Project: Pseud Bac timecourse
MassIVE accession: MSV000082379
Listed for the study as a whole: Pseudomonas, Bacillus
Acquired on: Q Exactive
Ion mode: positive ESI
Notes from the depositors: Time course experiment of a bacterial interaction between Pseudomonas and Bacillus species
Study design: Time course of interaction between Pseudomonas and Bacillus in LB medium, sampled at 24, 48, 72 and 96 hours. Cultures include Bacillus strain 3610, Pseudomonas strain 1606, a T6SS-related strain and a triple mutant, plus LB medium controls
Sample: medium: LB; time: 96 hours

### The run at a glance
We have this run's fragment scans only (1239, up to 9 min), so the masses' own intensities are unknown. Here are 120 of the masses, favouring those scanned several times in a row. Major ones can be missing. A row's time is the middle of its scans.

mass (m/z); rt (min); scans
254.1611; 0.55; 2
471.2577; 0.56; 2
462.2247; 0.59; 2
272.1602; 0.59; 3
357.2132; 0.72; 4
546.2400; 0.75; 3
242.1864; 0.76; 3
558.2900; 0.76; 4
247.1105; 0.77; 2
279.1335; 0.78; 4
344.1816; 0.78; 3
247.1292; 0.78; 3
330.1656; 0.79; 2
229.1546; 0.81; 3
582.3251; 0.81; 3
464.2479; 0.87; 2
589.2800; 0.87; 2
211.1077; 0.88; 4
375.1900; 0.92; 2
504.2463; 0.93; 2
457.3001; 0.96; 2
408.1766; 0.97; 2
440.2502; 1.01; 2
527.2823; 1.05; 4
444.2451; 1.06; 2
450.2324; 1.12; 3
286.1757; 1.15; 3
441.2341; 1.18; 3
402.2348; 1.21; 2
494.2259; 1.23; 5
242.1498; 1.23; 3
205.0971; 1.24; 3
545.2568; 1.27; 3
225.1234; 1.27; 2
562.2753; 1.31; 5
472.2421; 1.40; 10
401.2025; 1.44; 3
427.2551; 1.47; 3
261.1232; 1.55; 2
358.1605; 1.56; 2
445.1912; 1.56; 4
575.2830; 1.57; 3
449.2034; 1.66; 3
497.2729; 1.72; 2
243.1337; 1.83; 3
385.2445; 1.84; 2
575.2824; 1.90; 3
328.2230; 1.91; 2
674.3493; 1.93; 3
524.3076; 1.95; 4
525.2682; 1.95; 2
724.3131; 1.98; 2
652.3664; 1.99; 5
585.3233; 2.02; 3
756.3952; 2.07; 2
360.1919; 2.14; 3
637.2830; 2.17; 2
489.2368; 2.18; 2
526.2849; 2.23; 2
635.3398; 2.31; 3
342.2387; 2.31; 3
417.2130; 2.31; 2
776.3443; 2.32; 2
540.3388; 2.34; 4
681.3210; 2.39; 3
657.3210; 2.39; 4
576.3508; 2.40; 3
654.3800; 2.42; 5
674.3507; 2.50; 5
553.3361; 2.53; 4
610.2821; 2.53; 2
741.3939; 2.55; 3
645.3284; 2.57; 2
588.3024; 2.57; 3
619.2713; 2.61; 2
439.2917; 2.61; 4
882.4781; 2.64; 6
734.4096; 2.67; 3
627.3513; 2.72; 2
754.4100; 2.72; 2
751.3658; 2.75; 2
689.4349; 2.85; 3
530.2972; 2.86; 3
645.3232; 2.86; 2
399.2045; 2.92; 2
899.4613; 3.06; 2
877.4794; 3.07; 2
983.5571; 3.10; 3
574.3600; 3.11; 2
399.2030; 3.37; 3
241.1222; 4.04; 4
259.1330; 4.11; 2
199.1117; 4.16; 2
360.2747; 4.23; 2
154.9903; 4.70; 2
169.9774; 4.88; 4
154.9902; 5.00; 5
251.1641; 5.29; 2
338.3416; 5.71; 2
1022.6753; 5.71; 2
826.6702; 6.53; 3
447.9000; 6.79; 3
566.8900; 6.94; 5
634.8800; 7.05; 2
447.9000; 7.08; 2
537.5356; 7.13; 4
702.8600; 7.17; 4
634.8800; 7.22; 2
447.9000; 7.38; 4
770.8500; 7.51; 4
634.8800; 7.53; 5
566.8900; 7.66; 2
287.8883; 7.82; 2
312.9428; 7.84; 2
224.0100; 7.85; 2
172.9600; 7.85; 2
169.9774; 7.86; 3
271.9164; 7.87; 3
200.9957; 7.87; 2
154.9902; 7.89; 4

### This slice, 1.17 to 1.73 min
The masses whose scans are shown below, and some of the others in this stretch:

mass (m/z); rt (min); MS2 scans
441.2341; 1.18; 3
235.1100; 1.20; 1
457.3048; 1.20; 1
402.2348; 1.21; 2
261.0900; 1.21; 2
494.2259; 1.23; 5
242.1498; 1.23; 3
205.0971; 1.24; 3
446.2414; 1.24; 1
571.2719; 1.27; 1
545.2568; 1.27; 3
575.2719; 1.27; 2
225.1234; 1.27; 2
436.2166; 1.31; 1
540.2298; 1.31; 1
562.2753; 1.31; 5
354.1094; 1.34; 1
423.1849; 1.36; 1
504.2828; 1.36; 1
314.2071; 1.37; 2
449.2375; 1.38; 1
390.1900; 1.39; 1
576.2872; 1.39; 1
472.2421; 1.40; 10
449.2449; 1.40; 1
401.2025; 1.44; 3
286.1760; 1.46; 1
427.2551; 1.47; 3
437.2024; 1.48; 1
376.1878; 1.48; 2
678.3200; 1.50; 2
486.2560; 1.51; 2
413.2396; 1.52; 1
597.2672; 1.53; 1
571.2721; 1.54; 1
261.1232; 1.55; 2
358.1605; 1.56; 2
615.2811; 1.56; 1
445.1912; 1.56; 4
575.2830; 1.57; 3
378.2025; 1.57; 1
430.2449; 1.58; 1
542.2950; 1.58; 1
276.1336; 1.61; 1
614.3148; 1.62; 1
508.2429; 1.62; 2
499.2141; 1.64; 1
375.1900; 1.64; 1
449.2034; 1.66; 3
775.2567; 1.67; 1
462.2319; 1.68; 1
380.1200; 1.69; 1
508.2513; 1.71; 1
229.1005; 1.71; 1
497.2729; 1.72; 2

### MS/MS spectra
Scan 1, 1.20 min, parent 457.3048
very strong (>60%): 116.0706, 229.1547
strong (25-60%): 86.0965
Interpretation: The ion is C22H41N4O6+. (p = 0.98).
Peak assignments: 229.1547: C11H21N2O3+; 116.0706: C5H10NO2+; 86.0965: C5H12N+

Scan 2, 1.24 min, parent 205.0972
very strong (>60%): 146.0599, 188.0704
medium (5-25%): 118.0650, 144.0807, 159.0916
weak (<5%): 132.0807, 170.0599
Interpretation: [M+H]+ of Tryptophan (C11H12N2O2); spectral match. NC(Cc1c[nH]c2ccccc12)C(=O)O The isomer O=C(O)CNCc1c[nH]c2ccccc12 fits about as well.
Peak assignments: 188.0704: C11H10NO2+ loss of NH3; 170.0599: C11H8NO+ loss of H2O + NH3; 159.0916: C10H11N2+ loss of CH2O2; 146.0599: C9H8NO+ loss of C2H5NO; 144.0807: C10H10N+ loss of CH3NO2; 132.0807: C9H10N+ loss of C2H3NO2; 118.0650: C8H8N+ loss of C3H5NO2

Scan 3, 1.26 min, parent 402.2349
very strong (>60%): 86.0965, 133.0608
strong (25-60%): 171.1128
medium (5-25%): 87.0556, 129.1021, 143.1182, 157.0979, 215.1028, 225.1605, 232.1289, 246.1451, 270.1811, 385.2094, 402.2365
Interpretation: Likely formula C17H31N5O6 ([M+H]+, ion C17H32N5O6+). (p = 1.00). Likely class: Polypeptides.
Peak assignments: 402.2365: C17H32N5O6+ precursor; 385.2094: C17H29N4O6+ loss of NH3; 270.1811: C13H24N3O3+ loss of C4H8N2O3; 246.1451: C10H20N3O4+ loss of C7H12N2O2; 232.1289: C9H18N3O4+ loss of C8H14N2O2; 225.1605: C12H21N2O2+ loss of C5H11N3O4; 215.1028: C9H15N2O4+ loss of C8H17N3O2; 171.1128: C8H15N2O2+; 157.0979: C7H13N2O2+; 143.1182: C7H15N2O+; 133.0608: C4H9N2O3+; 129.1021: C6H13N2O+; 87.0556: C3H7N2O+; 86.0965: C5H12N+

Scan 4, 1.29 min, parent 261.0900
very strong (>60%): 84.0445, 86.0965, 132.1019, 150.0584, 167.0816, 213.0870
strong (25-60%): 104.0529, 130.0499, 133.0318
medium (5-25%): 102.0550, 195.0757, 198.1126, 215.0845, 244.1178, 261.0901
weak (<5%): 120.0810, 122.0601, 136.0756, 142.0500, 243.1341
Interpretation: Neutral formula C10H16N2O4S ([M+H]+); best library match PyroGlu-Met, SMILES C1(C(=O)NC(CCSC)C(=O)O)CCC(=O)N1.
Peak assignments: 261.0901: C10H17N2O4S+ precursor; 215.0845: C9H15N2O2S+ loss of CH2O2; 213.0870: C9H13N2O4+ loss of CH4S; 198.1126: C10H16NO3+ loss of HNOS; 195.0757: C9H11N2O3+; 167.0816: C8H11N2O2+ loss of C2H6O2S; 150.0584: C5H12NO2S+ loss of C5H5NO2; 133.0318: C5H9O2S+ loss of C5H8N2O2; 132.1019: C6H14NO2+ loss of C4H3NO2S; 130.0499: C5H8NO3+ loss of C5H9NOS; 122.0601: C7H8NO+ loss of C3H9NO3S; 120.0810: C8H10N+ loss of C2H7NO4S; 104.0529: C4H10NS+ loss of C6H7NO4; 102.0550: C4H8NO2+ loss of C6H9NO2S; 86.0965: C5H12N+ loss of C5H5NO4S; 84.0445: C4H6NO+ loss of C6H11NO3S

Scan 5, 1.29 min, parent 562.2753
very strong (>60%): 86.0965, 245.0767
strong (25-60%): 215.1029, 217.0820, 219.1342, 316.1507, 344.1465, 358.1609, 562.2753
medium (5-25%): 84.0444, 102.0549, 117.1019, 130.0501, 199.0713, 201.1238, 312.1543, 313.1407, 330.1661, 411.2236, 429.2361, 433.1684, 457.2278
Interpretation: Likely formula C23H39N5O11 ([M+H]+, ion C23H40N5O11+). (p = 0.93).
Peak assignments: 562.2753: C23H40N5O11+ precursor; 457.2278: C20H33N4O8+ loss of C3H7NO3; 358.1609: C15H24N3O7+; 330.1661: C14H24N3O6+; 316.1507: C13H22N3O6+; 313.1407: C14H21N2O6+; 312.1543: C14H22N3O5+; 245.0767: C9H13N2O6+; 219.1342: C9H19N2O4+; 217.0820: C8H13N2O5+; 215.1029: C9H15N2O4+; 201.1238: C9H17N2O3+; 199.0713: C8H11N2O4+; 130.0501: C5H8NO3+; 117.1019: C5H13N2O+; 102.0549: C4H8NO2+; 86.0965: C5H12N+; 84.0444: C4H6NO+

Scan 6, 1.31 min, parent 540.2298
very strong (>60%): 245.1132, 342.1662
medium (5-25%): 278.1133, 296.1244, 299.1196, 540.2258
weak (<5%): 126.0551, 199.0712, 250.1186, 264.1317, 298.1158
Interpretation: Likely formula C23H33N5O10 ([M+H]+, ion C23H34N5O10+). (p = 0.97).
Peak assignments: 540.2258: C23H34N5O10+ precursor; 342.1662: C15H24N3O6+ loss of C8H10N2O4; 299.1196: C8H19N4O8+; 296.1244: C13H18N3O5+; 278.1133: C13H16N3O4+; 250.1186: C12H16N3O3+; 245.1132: C10H17N2O5+; 199.0712: C8H11N2O4+; 126.0551: C6H8NO2+
Candidates for C23H33N5O10 [M+H]+, with the chance of each: O=C(O)CCC(NC(=O)C1CCCN1C(=O)C1CCCN1C(=O)C(CO)NC(=O)C1CCC(=O)N1)C(=O)O (in silico) 12%; none of these 88%

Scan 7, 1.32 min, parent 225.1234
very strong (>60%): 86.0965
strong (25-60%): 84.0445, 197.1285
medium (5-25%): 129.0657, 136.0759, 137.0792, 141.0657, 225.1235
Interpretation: The ion is C11H17N2O3+. (p = 1.00).
Peak assignments: 225.1235: C11H17N2O3+ precursor; 197.1285: C10H17N2O2+ loss of CO; 141.0657: C6H9N2O2+ loss of C5H8O; 136.0759: C8H10NO+ loss of C3H7NO2; 129.0657: C5H9N2O2+ loss of C6H8O; 86.0965: C5H12N+ loss of C6H5NO3; 84.0445: C4H6NO+ loss of C7H11NO2
Candidates, with the chance of each: Pyroglutamylleucine, CC(C)CC(NC(=O)C1CCC(=O)N1)C(=O)O as [M+H-H2O]+ 14%; CC(C)CC1NC(=O)C(CCC(=O)O)NC1=O as [M+H-H2O]+ 13%; CC(C)CC1NC(=O)C2CC(=O)CN2C1=O as [M+H]+ (in silico) 3%; none of these 70%

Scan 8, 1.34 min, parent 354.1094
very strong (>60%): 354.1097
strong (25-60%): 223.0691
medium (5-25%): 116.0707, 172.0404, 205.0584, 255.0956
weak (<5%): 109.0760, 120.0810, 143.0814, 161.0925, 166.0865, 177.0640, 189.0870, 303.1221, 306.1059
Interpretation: Likely formula C13H21N3O5S ([M+Na]+, ion C13H21N3NaO5S+). (p = 0.98).
Peak assignments: 354.1097: C13H21N3NaO5S+ precursor; 306.1059: C12H17N3NaO5+ loss of CH4S; 255.0956: C9H16N2NaO5+ loss of C4H5NS; 223.0691: C8H12N2NaO4+ loss of C5H9NOS; 205.0584: C8H10N2NaO3+ loss of C5H11NO2S; 189.0870: C7H13N2O4+ loss of C6H8NNaOS; 177.0640: C7H10N2NaO2+ loss of C6H11NO3S; 172.0404: C5H11NNaO2S+ loss of C8H10N2O3; 166.0865: C9H12NO2+ loss of C4H9N2NaO3S; 161.0925: C6H13N2O3+ loss of C7H8NNaO2S; 143.0814: C6H11N2O2+; 120.0810: C8H10N+; 116.0707: C5H10NO2+; 109.0760: C6H9N2+
Candidates for C13H21N3O5S [M+Na]+, with the chance of each: CSCCC(NC(=O)C(C)NC(=O)C1CCC(=O)N1)C(=O)O (in silico) 19%; none of these 81%

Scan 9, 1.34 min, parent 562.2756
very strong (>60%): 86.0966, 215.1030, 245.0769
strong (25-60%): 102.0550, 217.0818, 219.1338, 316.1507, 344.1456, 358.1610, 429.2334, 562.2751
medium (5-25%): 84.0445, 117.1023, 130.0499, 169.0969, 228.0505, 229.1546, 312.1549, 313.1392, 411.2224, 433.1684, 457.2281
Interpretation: Likely formula C23H39N5O11 ([M+H]+, ion C23H40N5O11+). (p = 0.93).
Peak assignments: 562.2751: C23H40N5O11+ precursor; 457.2281: C20H33N4O8+ loss of C3H7NO3; 358.1610: C15H24N3O7+; 344.1456: C14H22N3O7+; 316.1507: C13H22N3O6+; 313.1392: C14H21N2O6+; 312.1549: C14H22N3O5+; 245.0769: C9H13N2O6+; 229.1546: C11H21N2O3+; 219.1338: C9H19N2O4+; 217.0818: C8H13N2O5+; 215.1030: C9H15N2O4+; 169.0969: C8H13N2O2+; 130.0499: C5H8NO3+; 117.1023: C5H13N2O+; 102.0550: C4H8NO2+; 86.0966: C5H12N+; 84.0445: C4H6NO+

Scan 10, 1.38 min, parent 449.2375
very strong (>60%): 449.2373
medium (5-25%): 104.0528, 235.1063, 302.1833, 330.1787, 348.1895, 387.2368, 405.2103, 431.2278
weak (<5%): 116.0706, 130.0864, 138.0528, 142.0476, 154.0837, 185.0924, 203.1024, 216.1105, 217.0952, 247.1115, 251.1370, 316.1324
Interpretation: Likely formula C20H34N4O6 ([M+Na]+, ion C20H34N4NaO6+). (p = 0.98).
Peak assignments: 449.2373: C20H34N4NaO6+ precursor; 431.2278: C20H32N4NaO5+ loss of H2O; 405.2103: C18H30N4NaO5+ loss of C2H4O; 387.2368: C19H32N4NaO3+ loss of CH2O3; 348.1895: C16H27N3NaO4+ loss of C4H7NO2; 330.1787: C16H25N3NaO3+ loss of C4H9NO3; 302.1833: C15H25N3NaO2+ loss of C5H9NO4; 251.1370: C11H20N2NaO3+ loss of C9H14N2O3; 247.1115: C18H15O+; 235.1063: C10H16N2NaO3+; 217.0952: C10H14N2NaO2+; 216.1105: C10H15N3NaO+; 203.1024: C8H15N2O4+; 185.0924: C8H13N2O3+; 154.0837: C6H13NNaO2+; 142.0476: C4H9NNaO3+; 138.0528: C5H9NNaO2+; 130.0864: C6H12NO2+; 116.0706: C5H10NO2+

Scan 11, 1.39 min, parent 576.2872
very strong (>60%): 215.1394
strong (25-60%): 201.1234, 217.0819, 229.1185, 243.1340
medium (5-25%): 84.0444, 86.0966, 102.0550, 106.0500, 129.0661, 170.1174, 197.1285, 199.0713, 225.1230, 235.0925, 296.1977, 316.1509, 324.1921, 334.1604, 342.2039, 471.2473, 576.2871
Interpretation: Likely formula C24H41N5O11 ([M+H]+, ion C24H42N5O11+). (p = 1.00).
Peak assignments: 576.2871: C24H42N5O11+ precursor; 334.1604: C13H24N3O7+; 324.1921: C16H26N3O4+; 316.1509: C13H22N3O6+; 296.1977: C15H26N3O3+; 243.1340: C11H19N2O4+; 235.0925: C8H15N2O6+; 229.1185: C10H17N2O4+; 225.1230: C11H17N2O3+; 217.0819: C8H13N2O5+; 215.1394: C10H19N2O3+; 201.1234: C9H17N2O3+; 199.0713: C8H11N2O4+; 197.1285: C10H17N2O2+; 170.1174: C9H16NO2+; 129.0661: C5H9N2O2+; 106.0500: C3H8NO3+; 102.0550: C4H8NO2+; 86.0966: C5H12N+; 84.0444: C4H6NO+

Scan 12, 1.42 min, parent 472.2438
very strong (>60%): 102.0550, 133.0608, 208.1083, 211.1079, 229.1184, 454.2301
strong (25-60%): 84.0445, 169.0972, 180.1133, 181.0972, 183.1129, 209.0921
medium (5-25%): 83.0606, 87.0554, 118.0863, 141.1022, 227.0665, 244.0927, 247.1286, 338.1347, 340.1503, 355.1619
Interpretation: Best formula C25H33N3O6 as [M+H]+; not identified further.
Peak assignments: 340.1503: C15H22N3O6+ loss of C10H12; 338.1347: C15H20N3O6+ loss of C10H14; 247.1286: C10H19N2O5+; 244.0927: C9H14N3O5+; 229.1184: C10H17N2O4+; 227.0665: C9H11N2O5+; 211.1079: C10H15N2O3+; 209.0921: C10H13N2O3+; 208.1083: C10H14N3O2+; 183.1129: C9H15N2O2+; 181.0972: C9H13N2O2+; 180.1133: C9H14N3O+; 169.0972: C8H13N2O2+; 141.1022: C7H13N2O+; 133.0608: C4H9N2O3+; 118.0863: C5H12NO2+; 102.0550: C4H8NO2+; 87.0554: C3H7N2O+; 84.0445: C4H6NO+; 83.0606: C4H7N2+

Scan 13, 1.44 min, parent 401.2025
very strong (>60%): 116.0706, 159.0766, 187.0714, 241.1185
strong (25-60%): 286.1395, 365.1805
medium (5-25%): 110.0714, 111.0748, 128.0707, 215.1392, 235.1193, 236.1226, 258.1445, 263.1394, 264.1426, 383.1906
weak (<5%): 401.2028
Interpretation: Likely formula C17H28N4O7 ([M+H]+, ion C17H29N4O7+). (p = 0.96). Likely class: Carboxylic acids and derivatives.
Peak assignments: 401.2028: C17H29N4O7+ precursor; 383.1906: C17H27N4O6+ loss of H2O; 365.1805: C17H25N4O5+ loss of 2 H2O; 286.1395: C12H20N3O5+ loss of C5H9NO2; 263.1394: C14H19N2O3+ loss of C3H10N2O4; 258.1445: C11H20N3O4+ loss of C6H9NO3; 241.1185: C11H17N2O4+ loss of C6H12N2O3; 235.1193: C11H15N4O2+ loss of C6H14O5; 215.1392: C10H19N2O3+ loss of C7H10N2O4; 187.0714: C7H11N2O4+; 159.0766: C6H11N2O3+; 128.0707: C6H10NO2+; 116.0706: C5H10NO2+; 110.0714: C5H8N3+

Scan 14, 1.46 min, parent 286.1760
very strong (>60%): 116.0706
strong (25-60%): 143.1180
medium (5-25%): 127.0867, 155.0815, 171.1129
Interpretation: Likely formula C13H23N3O4 ([M+H]+, ion C13H24N3O4+). (p = 0.97). Likely class: Carboxylic acids and derivatives.
Peak assignments: 171.1129: C8H15N2O2+ loss of C5H9NO2; 155.0815: C7H11N2O2+ loss of C6H13NO2; 143.1180: C7H15N2O+ loss of C6H9NO3; 127.0867: C6H11N2O+ loss of C7H13NO3; 116.0706: C5H10NO2+ loss of C8H14N2O2
Candidates for C13H23N3O4 [M+H]+, with the chance of each: Gly-Leu-Pro, CC(C)CC(NC(=O)CN)C(=O)N1CCCC1C(=O)O 14%; Ala-Val-Pro, CC(N)C(=O)NC(C(=O)N1CCCC1C(=O)O)C(C)C 9%; Gly-Ile-Pro, CCC(C)C(NC(=O)CN)C(=O)N1CCCC1C(=O)O 6%; CC(C)CC(N)C(=O)NCC(=O)N1CCCC1C(=O)O 6%; Val-Ala-Pro, CC(NC(=O)C(N)C(C)C)C(=O)N1CCCC1C(=O)O 3%; none of these 62%

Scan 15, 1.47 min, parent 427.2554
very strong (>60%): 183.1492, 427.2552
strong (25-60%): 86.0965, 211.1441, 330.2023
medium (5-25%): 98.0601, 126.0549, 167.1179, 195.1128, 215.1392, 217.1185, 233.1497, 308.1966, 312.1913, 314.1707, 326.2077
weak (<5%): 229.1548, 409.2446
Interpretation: Likely formula C20H34N4O6 ([M+H]+, ion C20H35N4O6+). (p = 1.00).
Peak assignments: 427.2552: C20H35N4O6+ precursor; 409.2446: C20H33N4O5+ loss of H2O; 330.2023: C15H28N3O5+ loss of C5H7NO; 326.2077: C16H28N3O4+ loss of C4H7NO2; 314.1707: C14H24N3O5+ loss of C6H11NO; 312.1913: C15H26N3O4+ loss of C5H9NO2; 308.1966: C16H26N3O3+ loss of C4H9NO3; 233.1497: C10H21N2O4+ loss of C10H14N2O2; 229.1548: C11H21N2O3+ loss of C9H14N2O3; 217.1185: C9H17N2O4+; 215.1392: C10H19N2O3+; 211.1441: C11H19N2O2+; 195.1128: C10H15N2O2+; 183.1492: C10H19N2O+; 167.1179: C9H15N2O+; 126.0549: C6H8NO2+; 98.0601: C5H8NO+; 86.0965: C5H12N+
Candidates for C20H34N4O6 [M+H]+, with the chance of each: CC(C)CC(NC(=O)C1CCCN1C(=O)C1CCCN1)C(=O)NC(C(=O)O)C(C)O (in silico) 10%; CCC(C)C(NC(=O)C1CCCN1C(=O)C1CCCN1)C(=O)NC(C(=O)O)C(C)O (in silico) 6%; none of these 84%

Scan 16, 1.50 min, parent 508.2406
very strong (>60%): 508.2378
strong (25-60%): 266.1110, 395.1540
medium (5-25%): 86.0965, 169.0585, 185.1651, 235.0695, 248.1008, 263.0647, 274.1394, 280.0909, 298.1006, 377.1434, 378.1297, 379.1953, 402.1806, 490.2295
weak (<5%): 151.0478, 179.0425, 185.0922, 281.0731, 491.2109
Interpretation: Likely formula C21H35N5O8 ([M+Na]+, ion C21H35N5NaO8+). (p = 0.94).
Peak assignments: 508.2378: C21H35N5NaO8+ precursor; 491.2109: C21H32N4NaO8+ loss of NH3; 490.2295: C21H33N5NaO7+ loss of H2O; 395.1540: C15H24N4NaO7+ loss of C6H11NO; 379.1953: C16H28N4NaO5+ loss of C5H7NO3; 377.1434: C15H22N4NaO6+ loss of C6H13NO2; 280.0909: C10H15N3NaO5+; 274.1394: C11H20N3O5+; 266.1110: C10H17N3NaO4+; 248.1008: C10H15N3NaO3+; 235.0695: C9H12N2NaO4+; 185.1651: C10H21N2O+; 185.0922: C8H13N2O3+; 179.0425: C6H8N2NaO3+; 169.0585: C5H10N2NaO3+; 151.0478: C5H8N2NaO2+; 86.0965: C5H12N+

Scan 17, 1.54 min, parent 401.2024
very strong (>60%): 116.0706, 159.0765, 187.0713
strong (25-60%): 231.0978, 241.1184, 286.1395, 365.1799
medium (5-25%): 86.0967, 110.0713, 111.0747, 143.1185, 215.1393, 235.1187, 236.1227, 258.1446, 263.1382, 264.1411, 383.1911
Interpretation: Likely formula C17H28N4O7 ([M+H]+, ion C17H29N4O7+). (p = 0.96).
Peak assignments: 383.1911: C17H27N4O6+ loss of H2O; 286.1395: C12H20N3O5+ loss of C5H9NO2; 263.1382: C14H19N2O3+ loss of C3H10N2O4; 258.1446: C11H20N3O4+ loss of C6H9NO3; 241.1184: C11H17N2O4+ loss of C6H12N2O3; 231.0978: C9H15N2O5+ loss of C8H14N2O2; 215.1393: C10H19N2O3+ loss of C7H10N2O4; 187.0713: C7H11N2O4+; 159.0765: C6H11N2O3+; 143.1185: C7H15N2O+; 116.0706: C5H10NO2+; 110.0713: C5H8N3+; 86.0967: C5H12N+

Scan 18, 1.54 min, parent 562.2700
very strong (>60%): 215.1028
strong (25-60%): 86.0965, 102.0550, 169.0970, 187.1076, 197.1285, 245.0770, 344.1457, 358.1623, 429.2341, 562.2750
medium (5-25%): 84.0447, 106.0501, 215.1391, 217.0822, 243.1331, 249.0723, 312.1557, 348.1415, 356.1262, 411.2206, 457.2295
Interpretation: Likely formula C23H39N5O11 ([M+H]+, ion C23H40N5O11+). (p = 0.98).
Peak assignments: 562.2750: C23H40N5O11+ precursor; 457.2295: C20H33N4O8+ loss of C3H7NO3; 344.1457: C14H22N3O7+; 312.1557: C14H22N3O5+; 249.0723: C8H13N2O7+; 245.0770: C9H13N2O6+; 243.1331: C11H19N2O4+; 217.0822: C8H13N2O5+; 215.1391: C10H19N2O3+; 215.1028: C9H15N2O4+; 197.1285: C10H17N2O2+; 187.1076: C8H15N2O3+; 169.0970: C8H13N2O2+; 106.0501: C3H8NO3+; 102.0550: C4H8NO2+; 86.0965: C5H12N+; 84.0447: C4H6NO+
Candidates for C23H39N5O11 [M+H]+, with the chance of each: CCC(C)C(NC(=O)C(CCC(=O)O)NC(=O)C(CC(=O)O)NC(=O)C(N)C(C)C)C(=O)NC(CO)C(=O)O (in silico) 6%; CC(C)CC(NC(=O)C(CCC(=O)O)NC(=O)C(CC(=O)O)NC(=O)C(N)C(C)C)C(=O)NC(CO)C(=O)O (in silico) 4%; none of these 90%

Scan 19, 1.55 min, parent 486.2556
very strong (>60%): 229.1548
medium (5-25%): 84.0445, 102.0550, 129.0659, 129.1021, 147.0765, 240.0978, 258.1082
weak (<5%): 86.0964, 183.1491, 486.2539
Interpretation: The ion is C21H36N5O8+. (p = 0.97).
Peak assignments: 486.2539: C21H36N5O8+ precursor; 258.1082: C10H16N3O5+; 240.0978: C10H14N3O4+; 229.1548: C11H21N2O3+; 183.1491: C10H19N2O+; 147.0765: C5H11N2O3+; 129.1021: C6H13N2O+; 129.0659: C5H9N2O2+; 102.0550: C4H8NO2+; 86.0964: C5H12N+; 84.0445: C4H6NO+

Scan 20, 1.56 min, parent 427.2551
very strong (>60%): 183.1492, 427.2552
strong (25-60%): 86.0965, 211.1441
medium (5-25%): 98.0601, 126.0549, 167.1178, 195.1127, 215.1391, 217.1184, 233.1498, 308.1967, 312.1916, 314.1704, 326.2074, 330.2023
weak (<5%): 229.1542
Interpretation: The ion is C20H35N4O6+. May be an in-source fragment. (p = 1.00).
Peak assignments: 427.2552: C20H35N4O6+ precursor; 330.2023: C15H28N3O5+ loss of C5H7NO; 326.2074: C16H28N3O4+ loss of C4H7NO2; 314.1704: C14H24N3O5+ loss of C6H11NO; 312.1916: C15H26N3O4+ loss of C5H9NO2; 308.1967: C16H26N3O3+ loss of C4H9NO3; 233.1498: C10H21N2O4+ loss of C10H14N2O2; 229.1542: C11H21N2O3+ loss of C9H14N2O3; 217.1184: C9H17N2O4+; 215.1391: C10H19N2O3+; 211.1441: C11H19N2O2+; 195.1127: C10H15N2O2+; 183.1492: C10H19N2O+; 167.1178: C9H15N2O+; 126.0549: C6H8NO2+; 98.0601: C5H8NO+; 86.0965: C5H12N+

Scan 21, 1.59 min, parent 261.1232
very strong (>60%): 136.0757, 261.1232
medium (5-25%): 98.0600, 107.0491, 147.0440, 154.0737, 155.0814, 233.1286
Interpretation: Putatively cyclo(tyrosyl-prolyl) (C14H16N2O3, [M+H]+): C12CCCN1C(=O)C(Cc1ccc(O)cc1)N=C2O.
Peak assignments: 261.1232: C14H17N2O3+ precursor; 233.1286: C13H17N2O2+ loss of CO; 155.0814: C7H11N2O2+ loss of C7H6O; 147.0440: C9H7O2+ loss of C5H10N2O; 136.0757: C8H10NO+ tyrosine immonium; 107.0491: C7H7O+ hydroxybenzyl; 98.0600: C5H8NO+ loss of C9H9NO2

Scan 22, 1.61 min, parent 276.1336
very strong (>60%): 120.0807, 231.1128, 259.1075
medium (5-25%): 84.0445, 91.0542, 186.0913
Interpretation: The ion is C14H18N3O3+. (p = 1.00).
Peak assignments: 259.1075: C14H15N2O3+ loss of NH3; 231.1128: C13H15N2O2+ loss of CH3NO; 186.0913: C12H12NO+ loss of C2H6N2O2; 120.0807: C8H10N+ loss of C6H8N2O3; 91.0542: C7H7+ loss of C7H11N3O3; 84.0445: C4H6NO+ loss of C10H12N2O2

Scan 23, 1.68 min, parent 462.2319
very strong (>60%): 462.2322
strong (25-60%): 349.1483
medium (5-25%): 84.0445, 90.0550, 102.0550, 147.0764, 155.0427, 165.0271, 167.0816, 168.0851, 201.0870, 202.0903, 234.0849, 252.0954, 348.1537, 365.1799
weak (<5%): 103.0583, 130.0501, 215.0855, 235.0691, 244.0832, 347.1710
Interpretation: Likely formula C20H33N5O6 ([M+Na]+, ion C20H33N5NaO6+). (p = 0.97).
Peak assignments: 462.2322: C20H33N5NaO6+ precursor; 365.1799: C15H26N4NaO5+ loss of C5H7NO; 349.1483: C14H22N4NaO5+ loss of C6H11NO; 347.1710: C17H23N4O4+; 252.0954: C9H15N3NaO4+; 244.0832: C11H10N5O2+; 235.0691: C9H12N2NaO4+; 234.0849: C9H13N3NaO3+; 215.0855: C17H11+; 201.0870: C8H13N2O4+; 167.0816: C8H11N2O2+; 165.0271: C5H6N2NaO3+; 155.0427: C4H8N2NaO3+; 147.0764: C5H11N2O3+; 130.0501: C5H8NO3+; 102.0550: C4H8NO2+; 90.0550: C3H8NO2+; 84.0445: C4H6NO+

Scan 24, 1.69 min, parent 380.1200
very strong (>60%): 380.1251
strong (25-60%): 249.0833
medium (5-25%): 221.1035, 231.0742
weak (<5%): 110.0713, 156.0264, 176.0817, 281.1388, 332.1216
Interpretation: Formula candidates: C15H18N5O7+ 0.52. The first would be C15H17N5O7 as [M+H]+. Under C15H18N5O7+: fragment formulas: 249.0833 C7H13N4O6+, 221.1035 C10H13N4O2+, 176.0817 C9H10N3O+, 110.0713 C5H8N3+.

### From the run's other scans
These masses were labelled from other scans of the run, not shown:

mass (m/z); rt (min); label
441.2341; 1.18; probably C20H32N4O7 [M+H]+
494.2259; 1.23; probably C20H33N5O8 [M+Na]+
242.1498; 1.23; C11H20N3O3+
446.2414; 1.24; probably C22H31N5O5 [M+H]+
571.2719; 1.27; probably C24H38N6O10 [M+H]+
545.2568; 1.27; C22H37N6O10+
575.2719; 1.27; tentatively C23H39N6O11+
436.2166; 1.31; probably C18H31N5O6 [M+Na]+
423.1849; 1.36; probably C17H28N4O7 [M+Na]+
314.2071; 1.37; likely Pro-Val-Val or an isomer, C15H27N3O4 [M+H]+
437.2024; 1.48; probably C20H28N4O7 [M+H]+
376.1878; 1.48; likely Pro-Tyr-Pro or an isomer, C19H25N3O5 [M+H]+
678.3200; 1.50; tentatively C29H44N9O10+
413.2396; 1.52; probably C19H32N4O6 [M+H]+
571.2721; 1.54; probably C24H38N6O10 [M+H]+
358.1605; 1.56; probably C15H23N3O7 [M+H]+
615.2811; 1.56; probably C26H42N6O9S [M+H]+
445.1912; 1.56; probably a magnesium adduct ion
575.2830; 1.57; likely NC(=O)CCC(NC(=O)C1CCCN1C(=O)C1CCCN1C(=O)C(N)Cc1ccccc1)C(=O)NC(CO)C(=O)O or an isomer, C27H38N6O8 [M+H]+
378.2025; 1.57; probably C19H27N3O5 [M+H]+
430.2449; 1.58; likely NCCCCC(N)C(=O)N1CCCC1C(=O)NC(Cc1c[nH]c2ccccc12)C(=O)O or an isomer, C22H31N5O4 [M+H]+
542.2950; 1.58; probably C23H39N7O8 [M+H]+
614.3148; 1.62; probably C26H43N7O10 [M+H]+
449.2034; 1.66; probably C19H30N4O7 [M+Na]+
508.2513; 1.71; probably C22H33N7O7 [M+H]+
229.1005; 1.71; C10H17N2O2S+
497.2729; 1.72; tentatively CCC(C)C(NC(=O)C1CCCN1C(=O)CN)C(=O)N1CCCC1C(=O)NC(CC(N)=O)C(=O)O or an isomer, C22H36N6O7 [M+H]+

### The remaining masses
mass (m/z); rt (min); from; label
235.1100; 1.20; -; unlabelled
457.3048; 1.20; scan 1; C22H41N4O6+
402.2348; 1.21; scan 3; probably C17H31N5O6 [M+H]+
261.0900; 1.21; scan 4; putatively PyroGlu-Met, C10H16N2O4S [M+H]+
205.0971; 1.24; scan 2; putatively Tryptophan or an isomer, C11H12N2O2 [M+H]+
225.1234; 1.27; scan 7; C11H17N2O3+
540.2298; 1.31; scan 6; probably C23H33N5O10 [M+H]+
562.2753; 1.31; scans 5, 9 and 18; probably C23H39N5O11 [M+H]+
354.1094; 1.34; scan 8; probably C13H21N3O5S [M+Na]+
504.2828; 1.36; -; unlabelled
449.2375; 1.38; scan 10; probably C20H34N4O6 [M+Na]+
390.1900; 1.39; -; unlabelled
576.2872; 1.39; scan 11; probably C24H41N5O11 [M+H]+
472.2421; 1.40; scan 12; probably C25H33N3O6 [M+H]+
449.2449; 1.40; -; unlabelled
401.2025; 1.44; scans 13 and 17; probably C17H28N4O7 [M+H]+
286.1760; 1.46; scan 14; probably C13H23N3O4 [M+H]+
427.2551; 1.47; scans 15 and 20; probably C20H34N4O6 [M+H]+
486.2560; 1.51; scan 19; C21H36N5O8+
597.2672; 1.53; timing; probably [M+Na]+ of the molecule that gives 575.2830 (C27H38N6O8)
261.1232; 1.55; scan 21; putatively cyclo(tyrosyl-prolyl), C14H16N2O3 [M+H]+
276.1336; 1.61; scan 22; C14H18N3O3+
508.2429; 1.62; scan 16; probably C21H35N5O8 [M+Na]+
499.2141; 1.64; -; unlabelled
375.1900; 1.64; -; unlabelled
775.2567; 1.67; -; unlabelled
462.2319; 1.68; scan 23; probably C20H33N5O6 [M+Na]+
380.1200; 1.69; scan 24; unlabelled

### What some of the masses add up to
- At 1.57 min, 2 masses probably come from one molecule, likely NC(=O)CCC(NC(=O)C1CCCN1C(=O)C1CCCN1C(=O)C(N)Cc1ccccc1)C(=O)NC(CO)C(=O)O or an isomer (C27H38N6O8): 575.2830 [M+H]+ and 597.2672 [M+Na]+.